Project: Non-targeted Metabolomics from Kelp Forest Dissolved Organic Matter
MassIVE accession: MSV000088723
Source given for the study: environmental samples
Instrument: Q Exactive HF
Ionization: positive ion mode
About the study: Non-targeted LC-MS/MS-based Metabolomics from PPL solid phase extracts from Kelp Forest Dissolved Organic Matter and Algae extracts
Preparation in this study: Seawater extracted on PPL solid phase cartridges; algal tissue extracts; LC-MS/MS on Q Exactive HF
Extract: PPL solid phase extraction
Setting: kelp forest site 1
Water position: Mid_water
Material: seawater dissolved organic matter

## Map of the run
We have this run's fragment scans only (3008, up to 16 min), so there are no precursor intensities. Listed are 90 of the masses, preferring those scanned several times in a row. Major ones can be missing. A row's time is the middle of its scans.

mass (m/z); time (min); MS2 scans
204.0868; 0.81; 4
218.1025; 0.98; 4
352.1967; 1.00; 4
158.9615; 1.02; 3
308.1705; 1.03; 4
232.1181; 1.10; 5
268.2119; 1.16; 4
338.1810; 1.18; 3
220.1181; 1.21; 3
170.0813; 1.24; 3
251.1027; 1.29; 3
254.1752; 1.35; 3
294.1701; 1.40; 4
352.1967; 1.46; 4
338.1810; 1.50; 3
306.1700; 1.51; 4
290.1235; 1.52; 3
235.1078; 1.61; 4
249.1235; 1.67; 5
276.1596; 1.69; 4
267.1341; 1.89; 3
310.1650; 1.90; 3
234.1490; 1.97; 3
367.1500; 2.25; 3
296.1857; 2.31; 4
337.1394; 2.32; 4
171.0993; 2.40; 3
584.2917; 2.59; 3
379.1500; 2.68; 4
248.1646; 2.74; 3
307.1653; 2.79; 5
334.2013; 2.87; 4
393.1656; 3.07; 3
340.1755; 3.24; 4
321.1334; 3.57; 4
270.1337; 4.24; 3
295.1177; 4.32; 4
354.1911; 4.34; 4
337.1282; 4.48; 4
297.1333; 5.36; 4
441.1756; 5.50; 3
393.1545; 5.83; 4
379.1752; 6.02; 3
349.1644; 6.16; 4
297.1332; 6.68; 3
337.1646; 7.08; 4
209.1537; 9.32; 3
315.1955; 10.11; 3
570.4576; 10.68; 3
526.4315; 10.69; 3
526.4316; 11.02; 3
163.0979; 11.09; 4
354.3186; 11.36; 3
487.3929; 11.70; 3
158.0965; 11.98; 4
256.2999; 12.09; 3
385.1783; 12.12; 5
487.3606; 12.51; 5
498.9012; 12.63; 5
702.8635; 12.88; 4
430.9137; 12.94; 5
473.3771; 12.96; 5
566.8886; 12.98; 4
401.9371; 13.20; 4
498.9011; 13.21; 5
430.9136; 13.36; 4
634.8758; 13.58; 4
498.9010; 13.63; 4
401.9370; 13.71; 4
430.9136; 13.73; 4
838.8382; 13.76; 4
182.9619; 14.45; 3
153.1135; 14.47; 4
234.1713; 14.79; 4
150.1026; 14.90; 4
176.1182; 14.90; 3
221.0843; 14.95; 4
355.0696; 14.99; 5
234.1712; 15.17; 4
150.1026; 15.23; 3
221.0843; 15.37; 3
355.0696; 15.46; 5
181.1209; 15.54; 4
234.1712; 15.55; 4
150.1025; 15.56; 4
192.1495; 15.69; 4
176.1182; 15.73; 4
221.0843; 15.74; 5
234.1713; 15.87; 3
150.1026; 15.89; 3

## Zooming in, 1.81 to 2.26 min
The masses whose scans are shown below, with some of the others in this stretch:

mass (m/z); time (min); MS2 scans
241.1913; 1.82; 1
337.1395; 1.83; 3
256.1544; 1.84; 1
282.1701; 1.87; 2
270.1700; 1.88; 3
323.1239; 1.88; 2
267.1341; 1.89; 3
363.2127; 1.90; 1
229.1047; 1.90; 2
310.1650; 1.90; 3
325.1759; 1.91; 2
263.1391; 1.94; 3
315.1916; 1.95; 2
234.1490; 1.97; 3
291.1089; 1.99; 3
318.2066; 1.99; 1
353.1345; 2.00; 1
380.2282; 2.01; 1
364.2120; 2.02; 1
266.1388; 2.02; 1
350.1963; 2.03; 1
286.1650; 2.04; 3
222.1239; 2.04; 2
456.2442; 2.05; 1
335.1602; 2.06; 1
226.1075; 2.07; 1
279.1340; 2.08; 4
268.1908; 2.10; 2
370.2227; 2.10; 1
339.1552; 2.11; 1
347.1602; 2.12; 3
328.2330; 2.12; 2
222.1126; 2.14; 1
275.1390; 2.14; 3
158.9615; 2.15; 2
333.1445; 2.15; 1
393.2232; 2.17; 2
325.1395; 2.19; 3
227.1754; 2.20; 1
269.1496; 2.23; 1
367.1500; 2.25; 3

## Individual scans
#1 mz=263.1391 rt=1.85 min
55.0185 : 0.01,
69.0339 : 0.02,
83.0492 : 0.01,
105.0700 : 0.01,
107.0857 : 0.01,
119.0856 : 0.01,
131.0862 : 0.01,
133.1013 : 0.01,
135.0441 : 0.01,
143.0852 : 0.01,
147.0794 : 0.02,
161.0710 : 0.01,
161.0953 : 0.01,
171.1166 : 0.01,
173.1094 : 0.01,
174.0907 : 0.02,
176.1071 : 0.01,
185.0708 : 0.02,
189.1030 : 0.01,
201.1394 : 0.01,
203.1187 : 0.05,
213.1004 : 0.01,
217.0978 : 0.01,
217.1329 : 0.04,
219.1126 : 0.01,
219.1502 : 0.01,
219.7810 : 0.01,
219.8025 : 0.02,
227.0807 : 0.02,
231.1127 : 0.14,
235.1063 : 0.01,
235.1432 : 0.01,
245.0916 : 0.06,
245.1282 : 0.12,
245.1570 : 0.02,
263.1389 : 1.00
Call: Composition C14H19N2O3+; not identified further.
Fragment ions:
- 55.0185: C3H3O+
- 69.0339: C4H5O+
- 83.0492: C5H7O+
- 105.0700: C8H9+
- 107.0857: C8H11+
- 119.0856: C9H11+
- 131.0862: C10H11+
- 133.1013: C10H13+
- 135.0441: C8H7O2+
- 143.0852: C11H11+
- 161.0710: C9H9N2O+
- 171.1166: C13H15+ (CH4N2O3 lost)
- 174.0907: C11H12NO+ (C3H7NO2 lost)
- 176.1071: C11H14NO+ (C3H5NO2 lost)
- 185.0708: C11H9N2O+
- 189.1030: C11H13N2O+ (C3H6O2 lost)
- 201.1394: C13H17N2+ (CH2O3 lost)
- 203.1187: C12H15N2O+ (C2H4O2 lost)
- 217.0978: C12H13N2O2+ (C2H6O lost)
- 219.1126: C12H15N2O2+ (C2H4O lost)
- 219.1502: C13H19N2O+ (CO2 lost)
- 231.1127: C13H15N2O2+ (CH4O lost)
- 245.1282: C14H17N2O2+ (H2O lost)
- 263.1389: C14H19N2O3+ (precursor)

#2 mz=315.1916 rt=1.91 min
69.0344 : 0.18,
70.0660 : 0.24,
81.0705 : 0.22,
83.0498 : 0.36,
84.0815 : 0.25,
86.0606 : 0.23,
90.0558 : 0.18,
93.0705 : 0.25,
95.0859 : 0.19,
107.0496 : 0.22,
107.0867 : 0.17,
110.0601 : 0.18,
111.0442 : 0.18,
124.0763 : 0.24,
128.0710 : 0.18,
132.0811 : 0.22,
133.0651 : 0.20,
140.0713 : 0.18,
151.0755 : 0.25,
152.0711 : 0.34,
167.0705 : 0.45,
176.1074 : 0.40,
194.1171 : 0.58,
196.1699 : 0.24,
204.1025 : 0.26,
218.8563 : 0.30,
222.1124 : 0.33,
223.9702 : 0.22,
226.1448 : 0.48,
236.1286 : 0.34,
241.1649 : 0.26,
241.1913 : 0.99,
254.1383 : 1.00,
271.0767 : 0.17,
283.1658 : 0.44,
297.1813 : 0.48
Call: Neutral losses: H2O to 297.1813, CH4O to 283.1658, C2H2O3 to 241.1913. Low-mass fragments fit 167.0705 C9H11O3+, 152.0711 C8H10NO2+, 140.0713 C7H10NO2+, 128.0710 C6H10NO2+, 124.0763 C7H10NO+, 111.0442 C6H7O2+, 110.0601 C6H8NO+, 107.0496 C7H7O+, 95.0859 C7H11+, 93.0705 C7H9+, 86.0606 C4H8NO+.

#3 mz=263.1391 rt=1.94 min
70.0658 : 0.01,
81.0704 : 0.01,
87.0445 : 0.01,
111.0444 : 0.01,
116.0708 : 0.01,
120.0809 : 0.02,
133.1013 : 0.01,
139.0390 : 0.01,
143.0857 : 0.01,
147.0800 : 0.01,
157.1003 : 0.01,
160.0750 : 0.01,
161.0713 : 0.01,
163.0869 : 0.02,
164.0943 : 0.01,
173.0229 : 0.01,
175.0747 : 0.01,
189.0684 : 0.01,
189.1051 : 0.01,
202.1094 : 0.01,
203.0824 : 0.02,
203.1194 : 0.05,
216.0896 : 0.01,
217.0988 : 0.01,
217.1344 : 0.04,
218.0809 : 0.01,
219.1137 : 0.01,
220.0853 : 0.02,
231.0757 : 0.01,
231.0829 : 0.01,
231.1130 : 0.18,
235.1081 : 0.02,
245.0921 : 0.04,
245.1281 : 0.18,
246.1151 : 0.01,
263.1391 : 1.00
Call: Ion C14H19N2O3+, likely [M+H]+ of C14H18N2O3; structure open.
Fragment ions:
- 70.0658: C4H8N+
- 81.0704: C6H9+
- 87.0445: C4H7O2+
- 111.0444: C6H7O2+
- 116.0708: C5H10NO2+
- 120.0809: C8H10N+
- 133.1013: C10H13+
- 139.0390: C7H7O3+
- 143.0857: C11H11+
- 147.0800: C10H11O+
- 160.0750: C10H10NO+
- 161.0713: C9H9N2O+
- 163.0869: C9H11N2O+
- 175.0747: C11H11O2+ (C3H8N2O lost)
- 203.0824: C11H11N2O2+ (C3H8O lost)
- 217.1344: C13H17N2O+ (CH2O2 lost)
- 218.0809: C12H12NO3+ (C2H7N lost)
- 219.1137: C12H15N2O2+ (C2H4O lost)
- 220.0853: C11H12N2O3+•
- 231.1130: C13H15N2O2+ (CH4O lost)
- 235.1081: C12H15N2O3+ (C2H4 lost)
- 245.1281: C14H17N2O2+ (H2O lost)
- 263.1391: C14H19N2O3+ (precursor)

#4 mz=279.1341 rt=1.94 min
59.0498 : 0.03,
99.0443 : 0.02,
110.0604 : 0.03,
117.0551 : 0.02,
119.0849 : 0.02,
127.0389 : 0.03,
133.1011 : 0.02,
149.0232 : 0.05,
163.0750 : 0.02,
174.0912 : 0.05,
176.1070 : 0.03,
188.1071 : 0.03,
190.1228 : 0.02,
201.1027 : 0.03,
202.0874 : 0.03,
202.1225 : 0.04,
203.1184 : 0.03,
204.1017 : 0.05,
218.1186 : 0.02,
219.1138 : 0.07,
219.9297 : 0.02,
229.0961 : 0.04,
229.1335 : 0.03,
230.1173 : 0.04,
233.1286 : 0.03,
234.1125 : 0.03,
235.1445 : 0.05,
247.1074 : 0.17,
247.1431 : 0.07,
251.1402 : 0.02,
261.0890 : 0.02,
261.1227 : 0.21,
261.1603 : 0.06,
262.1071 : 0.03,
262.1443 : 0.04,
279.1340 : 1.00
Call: Tentative composition C14H19N2O4+.
Fragment ions:
- 59.0498: C3H7O+
- 99.0443: C5H7O2+
- 110.0604: C6H8NO+
- 117.0551: C5H9O3+
- 119.0849: C9H11+
- 127.0389: C6H7O3+
- 133.1011: C10H13+
- 149.0232: C8H5O3+
- 163.0750: C10H11O2+
- 174.0912: C11H12NO+
- 176.1070: C11H14NO+
- 188.1071: C12H14NO+ (C2H5NO3 lost)
- 190.1228: C12H16NO+ (C2H3NO3 lost)
- 201.1027: C12H13N2O+ (C2H6O3 lost)
- 202.0874: C12H12NO2+ (C2H7NO2 lost)
- 202.1225: C13H16NO+ (CH3NO3 lost)
- 203.1184: C12H15N2O+ (C2H4O3 lost)
- 204.1017: C12H14NO2+ (C2H5NO2 lost)
- 218.1186: C13H16NO2+ (CH3NO2 lost)
- 219.1138: C12H15N2O2+ (C2H4O2 lost)
- 233.1286: C13H17N2O2+ (CH2O2 lost)
- 234.1125: C13H16NO3+ (CH3NO lost)
- 235.1445: C13H19N2O2+ (CO2 lost)
- 247.1074: C13H15N2O3+ (CH4O lost)
- 251.1402: C13H19N2O3+ (CO lost)
- 262.1071: C14H16NO4+ (NH3 lost)
- 279.1340: C14H19N2O4+ (precursor)

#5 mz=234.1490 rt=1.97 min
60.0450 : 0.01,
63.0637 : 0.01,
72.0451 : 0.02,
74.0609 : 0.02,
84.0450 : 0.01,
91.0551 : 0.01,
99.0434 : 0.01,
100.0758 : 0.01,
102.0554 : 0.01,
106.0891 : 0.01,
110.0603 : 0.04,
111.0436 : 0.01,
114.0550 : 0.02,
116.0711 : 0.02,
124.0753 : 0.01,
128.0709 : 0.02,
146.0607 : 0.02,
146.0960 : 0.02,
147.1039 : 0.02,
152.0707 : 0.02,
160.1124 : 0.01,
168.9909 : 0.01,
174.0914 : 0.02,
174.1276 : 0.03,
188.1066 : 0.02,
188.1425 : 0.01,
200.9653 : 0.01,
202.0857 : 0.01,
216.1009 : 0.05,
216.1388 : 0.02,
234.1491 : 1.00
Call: Composition C14H20NO2+; not identified further.
Fragment ions:
- 60.0450: C2H6NO+
- 72.0451: C3H6NO+
- 74.0609: C3H8NO+
- 84.0450: C4H6NO+
- 91.0551: C7H7+
- 99.0434: C5H7O2+
- 100.0758: C5H10NO+
- 102.0554: C4H8NO2+
- 110.0603: C6H8NO+
- 111.0436: C6H7O2+
- 114.0550: C5H8NO2+
- 116.0711: C5H10NO2+
- 124.0753: C7H10NO+
- 128.0709: C6H10NO2+
- 146.0607: C9H8NO+ (C5H12O lost)
- 146.0960: C10H12N+ (C4H8O2 lost)
- 147.1039: C10H13N+•
- 152.0707: C8H10NO2+ (C6H10 lost)
- 160.1124: C11H14N+ (C3H6O2 lost)
- 174.0914: C11H12NO+ (C3H8O lost)
- 174.1276: C12H16N+ (C2H4O2 lost)
- 188.1066: C12H14NO+ (C2H6O lost)
- 216.1388: C14H18NO+ (H2O lost)
- 234.1491: C14H20NO2+ (precursor)

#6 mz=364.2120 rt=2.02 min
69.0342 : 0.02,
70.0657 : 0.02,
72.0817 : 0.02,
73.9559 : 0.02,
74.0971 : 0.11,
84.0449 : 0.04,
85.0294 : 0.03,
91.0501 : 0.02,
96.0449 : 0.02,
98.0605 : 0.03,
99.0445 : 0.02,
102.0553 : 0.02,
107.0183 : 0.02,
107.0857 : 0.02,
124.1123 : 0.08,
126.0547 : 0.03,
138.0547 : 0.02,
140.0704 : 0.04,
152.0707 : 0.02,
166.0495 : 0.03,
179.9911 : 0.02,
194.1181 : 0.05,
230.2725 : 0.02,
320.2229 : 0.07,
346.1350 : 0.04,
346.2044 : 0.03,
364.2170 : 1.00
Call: Neutral losses: CO2 to 320.2229. Low-mass fragments fit 152.0707 C8H10NO2+, 126.0547 C6H8NO2+, 124.1123 C8H14N+, 107.0857 C8H11+, 102.0553 C4H8NO2+, 99.0445 C5H7O2+, 98.0605 C5H8NO+, 96.0449 C5H6NO+, 84.0449 C4H6NO+. Possible markers: 84.0449 (glutamate or glutamine fragment).

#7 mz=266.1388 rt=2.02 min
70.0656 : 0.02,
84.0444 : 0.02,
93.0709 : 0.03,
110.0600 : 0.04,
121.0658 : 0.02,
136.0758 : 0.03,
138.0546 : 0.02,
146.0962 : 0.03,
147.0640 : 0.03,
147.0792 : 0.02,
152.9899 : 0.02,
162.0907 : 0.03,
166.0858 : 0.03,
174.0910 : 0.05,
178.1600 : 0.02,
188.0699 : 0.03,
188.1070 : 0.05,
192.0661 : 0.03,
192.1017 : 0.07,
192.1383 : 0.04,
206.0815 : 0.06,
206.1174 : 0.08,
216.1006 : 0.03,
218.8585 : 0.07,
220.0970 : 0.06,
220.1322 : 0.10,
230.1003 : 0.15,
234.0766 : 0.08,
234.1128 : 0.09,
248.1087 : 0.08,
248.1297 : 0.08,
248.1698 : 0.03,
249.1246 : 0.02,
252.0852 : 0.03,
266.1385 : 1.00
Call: Composition C14H20NO4+; not identified further.
Fragment ions:
- 70.0656: C4H8N+
- 84.0444: C4H6NO+
- 93.0709: C7H9+
- 110.0600: C6H8NO+
- 121.0658: C8H9O+
- 136.0758: C8H10NO+
- 138.0546: C7H8NO2+
- 146.0962: C10H12N+
- 162.0907: C10H12NO+
- 166.0858: C9H12NO2+
- 174.0910: C11H12NO+ (C3H8O3 lost)
- 178.1600: C12H20N+ (C2O4 lost)
- 188.1070: C12H14NO+ (C2H6O3 lost)
- 192.0661: C10H10NO3+ (C4H10O lost)
- 192.1017: C11H14NO2+ (C3H6O2 lost)
- 192.1383: C12H18NO+ (C2H2O3 lost)
- 206.0815: C11H12NO3+ (C3H8O lost)
- 206.1174: C12H16NO2+ (C2H4O2 lost)
- 220.0970: C12H14NO3+ (C2H6O lost)
- 234.1128: C13H16NO3+ (CH4O lost)
- 266.1385: C14H20NO4+ (precursor)

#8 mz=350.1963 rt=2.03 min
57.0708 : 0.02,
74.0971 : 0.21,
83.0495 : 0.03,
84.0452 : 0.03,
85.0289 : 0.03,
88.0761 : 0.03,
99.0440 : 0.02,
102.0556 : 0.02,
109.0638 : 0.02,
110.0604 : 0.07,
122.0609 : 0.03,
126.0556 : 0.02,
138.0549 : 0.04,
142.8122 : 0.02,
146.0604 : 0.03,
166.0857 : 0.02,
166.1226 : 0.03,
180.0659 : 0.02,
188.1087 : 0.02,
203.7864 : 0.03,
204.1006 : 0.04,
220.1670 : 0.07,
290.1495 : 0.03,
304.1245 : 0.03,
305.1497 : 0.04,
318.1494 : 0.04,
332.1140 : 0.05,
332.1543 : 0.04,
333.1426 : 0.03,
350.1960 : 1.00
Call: Tentative composition C19H28NO5+.
Fragment ions:
- 57.0708: C4H9+
- 74.0971: C4H12N+
- 83.0495: C5H7O+
- 84.0452: C4H6NO+
- 85.0289: C4H5O2+
- 88.0761: C4H10NO+
- 99.0440: C5H7O2+
- 102.0556: C4H8NO2+
- 110.0604: C6H8NO+
- 122.0609: C7H8NO+
- 126.0556: C6H8NO2+
- 138.0549: C7H8NO2+
- 146.0604: C9H8NO+
- 166.0857: C9H12NO2+
- 166.1226: C10H16NO+
- 180.0659: C9H10NO3+
- 350.1960: C19H28NO5+ (precursor)

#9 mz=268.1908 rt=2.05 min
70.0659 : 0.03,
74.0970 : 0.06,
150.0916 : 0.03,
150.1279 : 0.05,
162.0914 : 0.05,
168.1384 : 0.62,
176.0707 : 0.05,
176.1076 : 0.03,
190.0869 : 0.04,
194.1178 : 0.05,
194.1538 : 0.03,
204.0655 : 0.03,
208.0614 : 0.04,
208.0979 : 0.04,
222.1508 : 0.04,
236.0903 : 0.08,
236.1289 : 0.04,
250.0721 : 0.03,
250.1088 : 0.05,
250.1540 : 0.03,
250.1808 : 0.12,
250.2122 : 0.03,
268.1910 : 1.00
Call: Composition C15H26NO3+; not identified further.
Fragment ions:
- 70.0659: C4H8N+
- 74.0970: C4H12N+
- 150.0916: C9H12NO+
- 150.1279: C10H16N+
- 168.1384: C10H18NO+
- 194.1178: C11H16NO2+ (C4H10O lost)
- 194.1538: C12H20NO+ (C3H6O2 lost)
- 250.1808: C15H24NO2+ (H2O lost)
- 268.1910: C15H26NO3+ (precursor)

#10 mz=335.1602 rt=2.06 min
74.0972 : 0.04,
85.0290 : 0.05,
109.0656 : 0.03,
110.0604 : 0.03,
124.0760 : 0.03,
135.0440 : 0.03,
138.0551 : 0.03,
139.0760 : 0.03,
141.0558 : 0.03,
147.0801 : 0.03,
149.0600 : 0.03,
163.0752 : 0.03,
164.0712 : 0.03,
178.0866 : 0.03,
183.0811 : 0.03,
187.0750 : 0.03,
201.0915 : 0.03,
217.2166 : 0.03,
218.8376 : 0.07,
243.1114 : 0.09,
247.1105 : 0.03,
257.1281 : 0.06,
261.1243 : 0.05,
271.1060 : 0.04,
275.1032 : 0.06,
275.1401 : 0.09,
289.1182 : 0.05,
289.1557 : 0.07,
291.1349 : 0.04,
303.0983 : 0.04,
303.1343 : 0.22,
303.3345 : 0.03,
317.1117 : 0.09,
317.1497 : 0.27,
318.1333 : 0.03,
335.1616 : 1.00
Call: Ion C17H23N2O5+, likely [M+H]+ of C17H22N2O5; structure open. A better scan would help confirm this.
Fragment ions:
- 74.0972: C4H12N+
- 85.0290: C4H5O2+
- 109.0656: C7H9O+
- 110.0604: C6H8NO+
- 124.0760: C7H10NO+
- 135.0440: C8H7O2+
- 138.0551: C7H8NO2+
- 139.0760: C8H11O2+
- 141.0558: C7H9O3+
- 147.0801: C10H11O+
- 149.0600: C9H9O2+
- 163.0752: C10H11O2+
- 164.0712: C9H10NO2+
- 178.0866: C10H12NO2+
- 183.0811: C13H11O+
- 187.0750: C12H11O2+
- 201.0915: C13H13O2+
- 243.1114: C11H17NO5+•
- 257.1281: C15H17N2O2+ (C2H6O3 lost)
- 261.1243: C14H17N2O3+ (C3H6O2 lost)
- 275.1032: C14H15N2O4+ (C3H8O lost)
- 275.1401: C15H19N2O3+ (C2H4O2 lost)
- 289.1182: C15H17N2O4+ (C2H6O lost)
- 289.1557: C16H21N2O3+ (CH2O2 lost)
- 291.1349: C15H19N2O4+ (C2H4O lost)
- 303.1343: C16H19N2O4+ (CH4O lost)
- 317.1497: C17H21N2O4+ (H2O lost)
- 318.1333: C17H20NO5+ (NH3 lost)
- 335.1616: C17H23N2O5+ (precursor)

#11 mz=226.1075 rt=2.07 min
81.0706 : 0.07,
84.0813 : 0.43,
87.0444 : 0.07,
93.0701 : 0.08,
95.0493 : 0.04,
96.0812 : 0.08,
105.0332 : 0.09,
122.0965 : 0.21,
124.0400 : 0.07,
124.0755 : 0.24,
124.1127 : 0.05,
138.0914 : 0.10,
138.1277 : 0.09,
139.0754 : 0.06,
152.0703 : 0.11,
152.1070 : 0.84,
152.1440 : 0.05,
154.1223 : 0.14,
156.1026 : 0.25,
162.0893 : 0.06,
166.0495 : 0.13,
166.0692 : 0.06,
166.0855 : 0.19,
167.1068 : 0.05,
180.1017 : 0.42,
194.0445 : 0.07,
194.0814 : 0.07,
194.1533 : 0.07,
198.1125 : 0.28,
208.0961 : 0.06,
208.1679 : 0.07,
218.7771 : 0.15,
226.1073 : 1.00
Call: Composition C11H16NO4+; not identified further.
Fragment ions:
- 81.0706: C6H9+
- 84.0813: C5H10N+
- 87.0444: C4H7O2+
- 93.0701: C7H9+
- 95.0493: C6H7O+
- 96.0812: C6H10N+
- 105.0332: C7H5O+
- 122.0965: C8H12N+
- 124.0400: C6H6NO2+
- 124.0755: C7H10NO+
- 124.1127: C8H14N+
- 138.0914: C8H12NO+ (C3H4O3 lost)
- 138.1277: C9H16N+ (C2O4 lost)
- 139.0754: C8H11O2+ (C3H5NO2 lost)
- 152.0703: C8H10NO2+ (C3H6O2 lost)
- 152.1070: C9H14NO+ (C2H2O3 lost)
- 154.1223: C9H16NO+ (C2O3 lost)
- 156.1026: C8H14NO2+ (C3H2O2 lost)
- 166.0495: C8H8NO3+ (C3H8O lost)
- 167.1068: C10H15O2+ (CHNO2 lost)
- 180.1017: C10H14NO2+ (CH2O2 lost)
- 194.0814: C10H12NO3+ (CH4O lost)
- 198.1125: C10H16NO3+ (CO lost)
- 226.1073: C11H16NO4+ (precursor)

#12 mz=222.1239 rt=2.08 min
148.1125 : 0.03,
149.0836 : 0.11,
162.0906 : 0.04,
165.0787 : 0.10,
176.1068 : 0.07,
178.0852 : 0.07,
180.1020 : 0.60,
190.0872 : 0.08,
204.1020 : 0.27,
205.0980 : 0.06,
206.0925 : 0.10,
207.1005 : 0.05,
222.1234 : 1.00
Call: Ion C11H16N3O2+, likely [M+H]+ of C11H15N3O2; structure open.
Fragment ions:
- 148.1125: C10H14N+ (CH2N2O2 lost)
- 149.0836: C9H11NO+•
- 165.0787: C9H11NO2+•
- 180.1020: C10H14NO2+ (CH2N2 lost)
- 205.0980: C11H13N2O2+ (NH3 lost)
- 206.0925: C10H12N3O2+ (CH4 lost)
- 222.1234: C11H16N3O2+ (precursor)
Ranked candidates for C11H15N3O2 [M+H]+:
- 7,8-dimethoxy-4,5-dihydro-1H-1,3-benzodiazepin-2-amine, COc1cc2c(cc1OC)NC(N)=NCC2 (0.43)
- 5-(3,4-dimethoxyphenyl)-4,5-dihydro-1H-imidazol-2-amine, COc1ccc(C2CN=C(N)N2)cc1OC (0.12)
- 6,7-dimethoxy-N-methyl-3,4-dihydro-1H-quinazolin-2-imine, CN=C1NCc2cc(OC)c(OC)cc2N1 (0.03)
- other (0.42)

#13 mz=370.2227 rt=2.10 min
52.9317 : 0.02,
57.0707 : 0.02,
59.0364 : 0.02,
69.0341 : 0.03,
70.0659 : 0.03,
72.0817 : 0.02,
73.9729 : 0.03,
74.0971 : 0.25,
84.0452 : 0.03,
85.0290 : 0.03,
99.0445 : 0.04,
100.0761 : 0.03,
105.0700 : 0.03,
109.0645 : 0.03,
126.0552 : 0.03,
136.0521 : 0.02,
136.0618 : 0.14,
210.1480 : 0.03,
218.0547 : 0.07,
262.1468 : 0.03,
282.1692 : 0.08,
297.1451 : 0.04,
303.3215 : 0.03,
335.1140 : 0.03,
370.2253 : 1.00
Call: Tentative composition C19H32NO6+. A better scan would help confirm this.
Fragment ions:
- 57.0707: C4H9+
- 69.0341: C4H5O+
- 70.0659: C4H8N+
- 72.0817: C4H10N+
- 74.0971: C4H12N+
- 84.0452: C4H6NO+
- 85.0290: C4H5O2+
- 99.0445: C5H7O2+
- 100.0761: C5H10NO+
- 105.0700: C8H9+
- 109.0645: C7H9O+
- 126.0552: C6H8NO2+
- 136.0521: C8H8O2+•
- 370.2253: C19H32NO6+ (precursor)

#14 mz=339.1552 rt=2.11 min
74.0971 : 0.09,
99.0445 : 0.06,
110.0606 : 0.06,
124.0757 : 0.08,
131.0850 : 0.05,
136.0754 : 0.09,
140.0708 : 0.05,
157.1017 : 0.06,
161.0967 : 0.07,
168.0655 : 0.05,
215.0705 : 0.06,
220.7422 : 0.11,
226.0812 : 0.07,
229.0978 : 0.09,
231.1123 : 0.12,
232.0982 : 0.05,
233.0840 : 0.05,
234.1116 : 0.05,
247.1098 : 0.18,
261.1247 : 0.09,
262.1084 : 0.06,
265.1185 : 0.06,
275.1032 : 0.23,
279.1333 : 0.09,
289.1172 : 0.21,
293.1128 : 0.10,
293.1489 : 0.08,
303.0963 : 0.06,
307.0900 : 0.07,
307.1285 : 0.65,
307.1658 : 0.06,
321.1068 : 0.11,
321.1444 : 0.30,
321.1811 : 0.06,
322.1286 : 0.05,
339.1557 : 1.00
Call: Composition C16H23N2O6+; not identified further.
Fragment ions:
- 74.0971: C4H12N+
- 99.0445: C5H7O2+
- 110.0606: C6H8NO+
- 124.0757: C7H10NO+
- 131.0850: C10H11+
- 136.0754: C8H10NO+
- 140.0708: C7H10NO2+
- 157.1017: C12H13+
- 161.0967: C11H13O+
- 168.0655: C8H10NO3+
- 215.0705: C13H11O3+
- 229.0978: C13H13N2O2+
- 231.1123: C13H15N2O2+
- 232.0982: C13H14NO3+
- 261.1247: C14H17N2O3+ (C2H6O3 lost)
- 262.1084: C14H16NO4+ (C2H7NO2 lost)
- 265.1185: C13H17N2O4+ (C3H6O2 lost)
- 275.1032: C14H15N2O4+
- 293.1128: C14H17N2O5+ (C2H6O lost)
- 307.1285: C15H19N2O5+ (CH4O lost)
- 321.1444: C16H21N2O5+ (H2O lost)
- 322.1286: C16H20NO6+ (NH3 lost)
- 339.1557: C16H23N2O6+ (precursor)

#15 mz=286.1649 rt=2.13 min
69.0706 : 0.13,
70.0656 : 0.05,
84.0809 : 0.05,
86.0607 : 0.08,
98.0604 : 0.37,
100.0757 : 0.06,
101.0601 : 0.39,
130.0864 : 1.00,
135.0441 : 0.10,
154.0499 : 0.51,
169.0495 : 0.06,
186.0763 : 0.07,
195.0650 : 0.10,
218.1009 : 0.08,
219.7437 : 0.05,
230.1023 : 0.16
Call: Composition C14H24NO5+; not identified further.
Fragment ions:
- 69.0706: C5H9+
- 70.0656: C4H8N+
- 84.0809: C5H10N+
- 86.0607: C4H8NO+
- 98.0604: C5H8NO+
- 100.0757: C5H10NO+
- 101.0601: C5H9O2+
- 130.0864: C6H12NO2+
- 135.0441: C8H7O2+
- 154.0499: C7H8NO3+
- 169.0495: C8H9O4+
- 186.0763: C8H12NO4+
- 230.1023: C10H16NO5+ (C4H8 lost)

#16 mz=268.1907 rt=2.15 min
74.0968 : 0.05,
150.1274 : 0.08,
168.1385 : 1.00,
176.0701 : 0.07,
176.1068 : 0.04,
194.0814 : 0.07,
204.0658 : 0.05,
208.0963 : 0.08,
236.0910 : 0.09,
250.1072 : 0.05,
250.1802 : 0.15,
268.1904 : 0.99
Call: Composition C15H26NO3+; not identified further.
Fragment ions:
- 74.0968: C4H12N+
- 150.1274: C10H16N+
- 168.1385: C10H18NO+
- 250.1802: C15H24NO2+ (H2O lost)
- 268.1904: C15H26NO3+ (precursor)

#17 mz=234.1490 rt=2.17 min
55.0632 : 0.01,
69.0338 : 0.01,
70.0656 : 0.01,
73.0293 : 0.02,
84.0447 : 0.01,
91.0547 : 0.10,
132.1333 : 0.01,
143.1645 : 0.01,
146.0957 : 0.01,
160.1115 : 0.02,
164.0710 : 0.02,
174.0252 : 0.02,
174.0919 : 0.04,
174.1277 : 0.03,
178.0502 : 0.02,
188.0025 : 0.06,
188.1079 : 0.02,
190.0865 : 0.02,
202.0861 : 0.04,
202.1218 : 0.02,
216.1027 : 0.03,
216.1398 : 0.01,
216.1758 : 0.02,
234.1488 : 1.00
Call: Composition C14H20NO2+; not identified further.
Fragment ions:
- 69.0338: C4H5O+
- 70.0656: C4H8N+
- 73.0293: C3H5O2+
- 84.0447: C4H6NO+
- 91.0547: C7H7+
- 160.1115: C11H14N+ (C3H6O2 lost)
- 164.0710: C9H10NO2+ (C5H10 lost)
- 174.0919: C11H12NO+ (C3H8O lost)
- 174.1277: C12H16N+ (C2H4O2 lost)
- 188.1079: C12H14NO+ (C2H6O lost)
- 190.0865: C11H12NO2+ (C3H8 lost)
- 234.1488: C14H20NO2+ (precursor)

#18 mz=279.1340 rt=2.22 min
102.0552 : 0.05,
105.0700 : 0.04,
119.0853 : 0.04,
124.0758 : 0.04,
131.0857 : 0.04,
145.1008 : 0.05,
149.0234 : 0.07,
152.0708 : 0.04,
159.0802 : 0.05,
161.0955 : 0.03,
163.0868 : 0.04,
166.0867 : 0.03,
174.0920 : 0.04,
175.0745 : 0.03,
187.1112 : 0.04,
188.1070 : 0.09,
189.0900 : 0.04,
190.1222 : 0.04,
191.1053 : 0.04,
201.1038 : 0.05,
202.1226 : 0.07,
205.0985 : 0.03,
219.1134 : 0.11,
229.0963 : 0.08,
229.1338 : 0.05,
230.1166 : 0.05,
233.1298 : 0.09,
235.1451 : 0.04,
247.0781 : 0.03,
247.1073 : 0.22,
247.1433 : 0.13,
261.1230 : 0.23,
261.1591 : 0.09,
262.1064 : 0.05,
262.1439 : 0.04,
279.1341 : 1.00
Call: Ion C14H19N2O4+, likely [M+H]+ of C14H18N2O4; structure open.
Fragment ions:
- 102.0552: C4H8NO2+
- 105.0700: C8H9+
- 119.0853: C9H11+
- 124.0758: C7H10NO+
- 131.0857: C10H11+
- 145.1008: C11H13+
- 149.0234: C8H5O3+
- 152.0708: C8H10NO2+
- 159.0802: C11H11O+
- 161.0955: C11H13O+
- 163.0868: C9H11N2O+
- 166.0867: C9H12NO2+
- 174.0920: C11H12NO+
- 187.1112: C13H15O+ (CH4N2O3 lost)
- 188.1070: C12H14NO+ (C2H5NO3 lost)
- 190.1222: C12H16NO+ (C2H3NO3 lost)
- 202.1226: C13H16NO+ (CH3NO3 lost)
- 205.0985: C11H13N2O2+ (C3H6O2 lost)
- 219.1134: C12H15N2O2+ (C2H4O2 lost)
- 233.1298: C13H17N2O2+ (CH2O2 lost)
- 235.1451: C13H19N2O2+ (CO2 lost)
- 247.1073: C13H15N2O3+ (CH4O lost)
- 261.1230: C14H17N2O3+ (H2O lost)
- 279.1341: C14H19N2O4+ (precursor)

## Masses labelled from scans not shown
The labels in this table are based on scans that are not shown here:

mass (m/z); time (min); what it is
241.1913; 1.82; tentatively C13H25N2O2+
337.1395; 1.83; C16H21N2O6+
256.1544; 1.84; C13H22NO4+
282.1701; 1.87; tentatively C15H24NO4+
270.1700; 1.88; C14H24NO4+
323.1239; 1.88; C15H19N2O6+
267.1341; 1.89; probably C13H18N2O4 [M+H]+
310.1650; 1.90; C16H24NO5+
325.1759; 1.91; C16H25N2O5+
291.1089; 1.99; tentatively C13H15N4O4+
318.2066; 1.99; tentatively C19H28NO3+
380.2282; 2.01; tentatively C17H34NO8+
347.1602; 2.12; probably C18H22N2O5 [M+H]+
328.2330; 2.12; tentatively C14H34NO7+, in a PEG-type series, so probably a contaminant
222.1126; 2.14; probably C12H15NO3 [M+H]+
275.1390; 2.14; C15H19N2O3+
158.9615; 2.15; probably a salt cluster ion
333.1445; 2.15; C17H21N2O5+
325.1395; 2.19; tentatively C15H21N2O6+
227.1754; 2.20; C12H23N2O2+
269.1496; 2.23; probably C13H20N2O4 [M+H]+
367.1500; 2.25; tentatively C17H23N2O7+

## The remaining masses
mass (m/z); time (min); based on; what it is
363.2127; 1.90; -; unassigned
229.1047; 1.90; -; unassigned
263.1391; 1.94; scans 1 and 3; probably C14H18N2O3 [M+H]+
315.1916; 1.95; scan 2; unassigned
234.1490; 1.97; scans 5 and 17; C14H20NO2+
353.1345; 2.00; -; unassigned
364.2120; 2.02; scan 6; unassigned
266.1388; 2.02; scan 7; C14H20NO4+
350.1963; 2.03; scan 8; tentatively C19H28NO5+
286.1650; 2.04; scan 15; C14H24NO5+
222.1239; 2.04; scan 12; probably C11H15N3O2 [M+H]+
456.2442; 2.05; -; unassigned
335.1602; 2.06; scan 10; probably C17H22N2O5 [M+H]+
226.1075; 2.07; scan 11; C11H16NO4+
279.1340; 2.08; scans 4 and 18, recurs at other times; probably C14H18N2O4 [M+H]+ (perhaps background, or a peak's tail)
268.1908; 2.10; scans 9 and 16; C15H26NO3+
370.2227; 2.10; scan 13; tentatively C19H32NO6+
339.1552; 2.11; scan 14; C16H23N2O6+
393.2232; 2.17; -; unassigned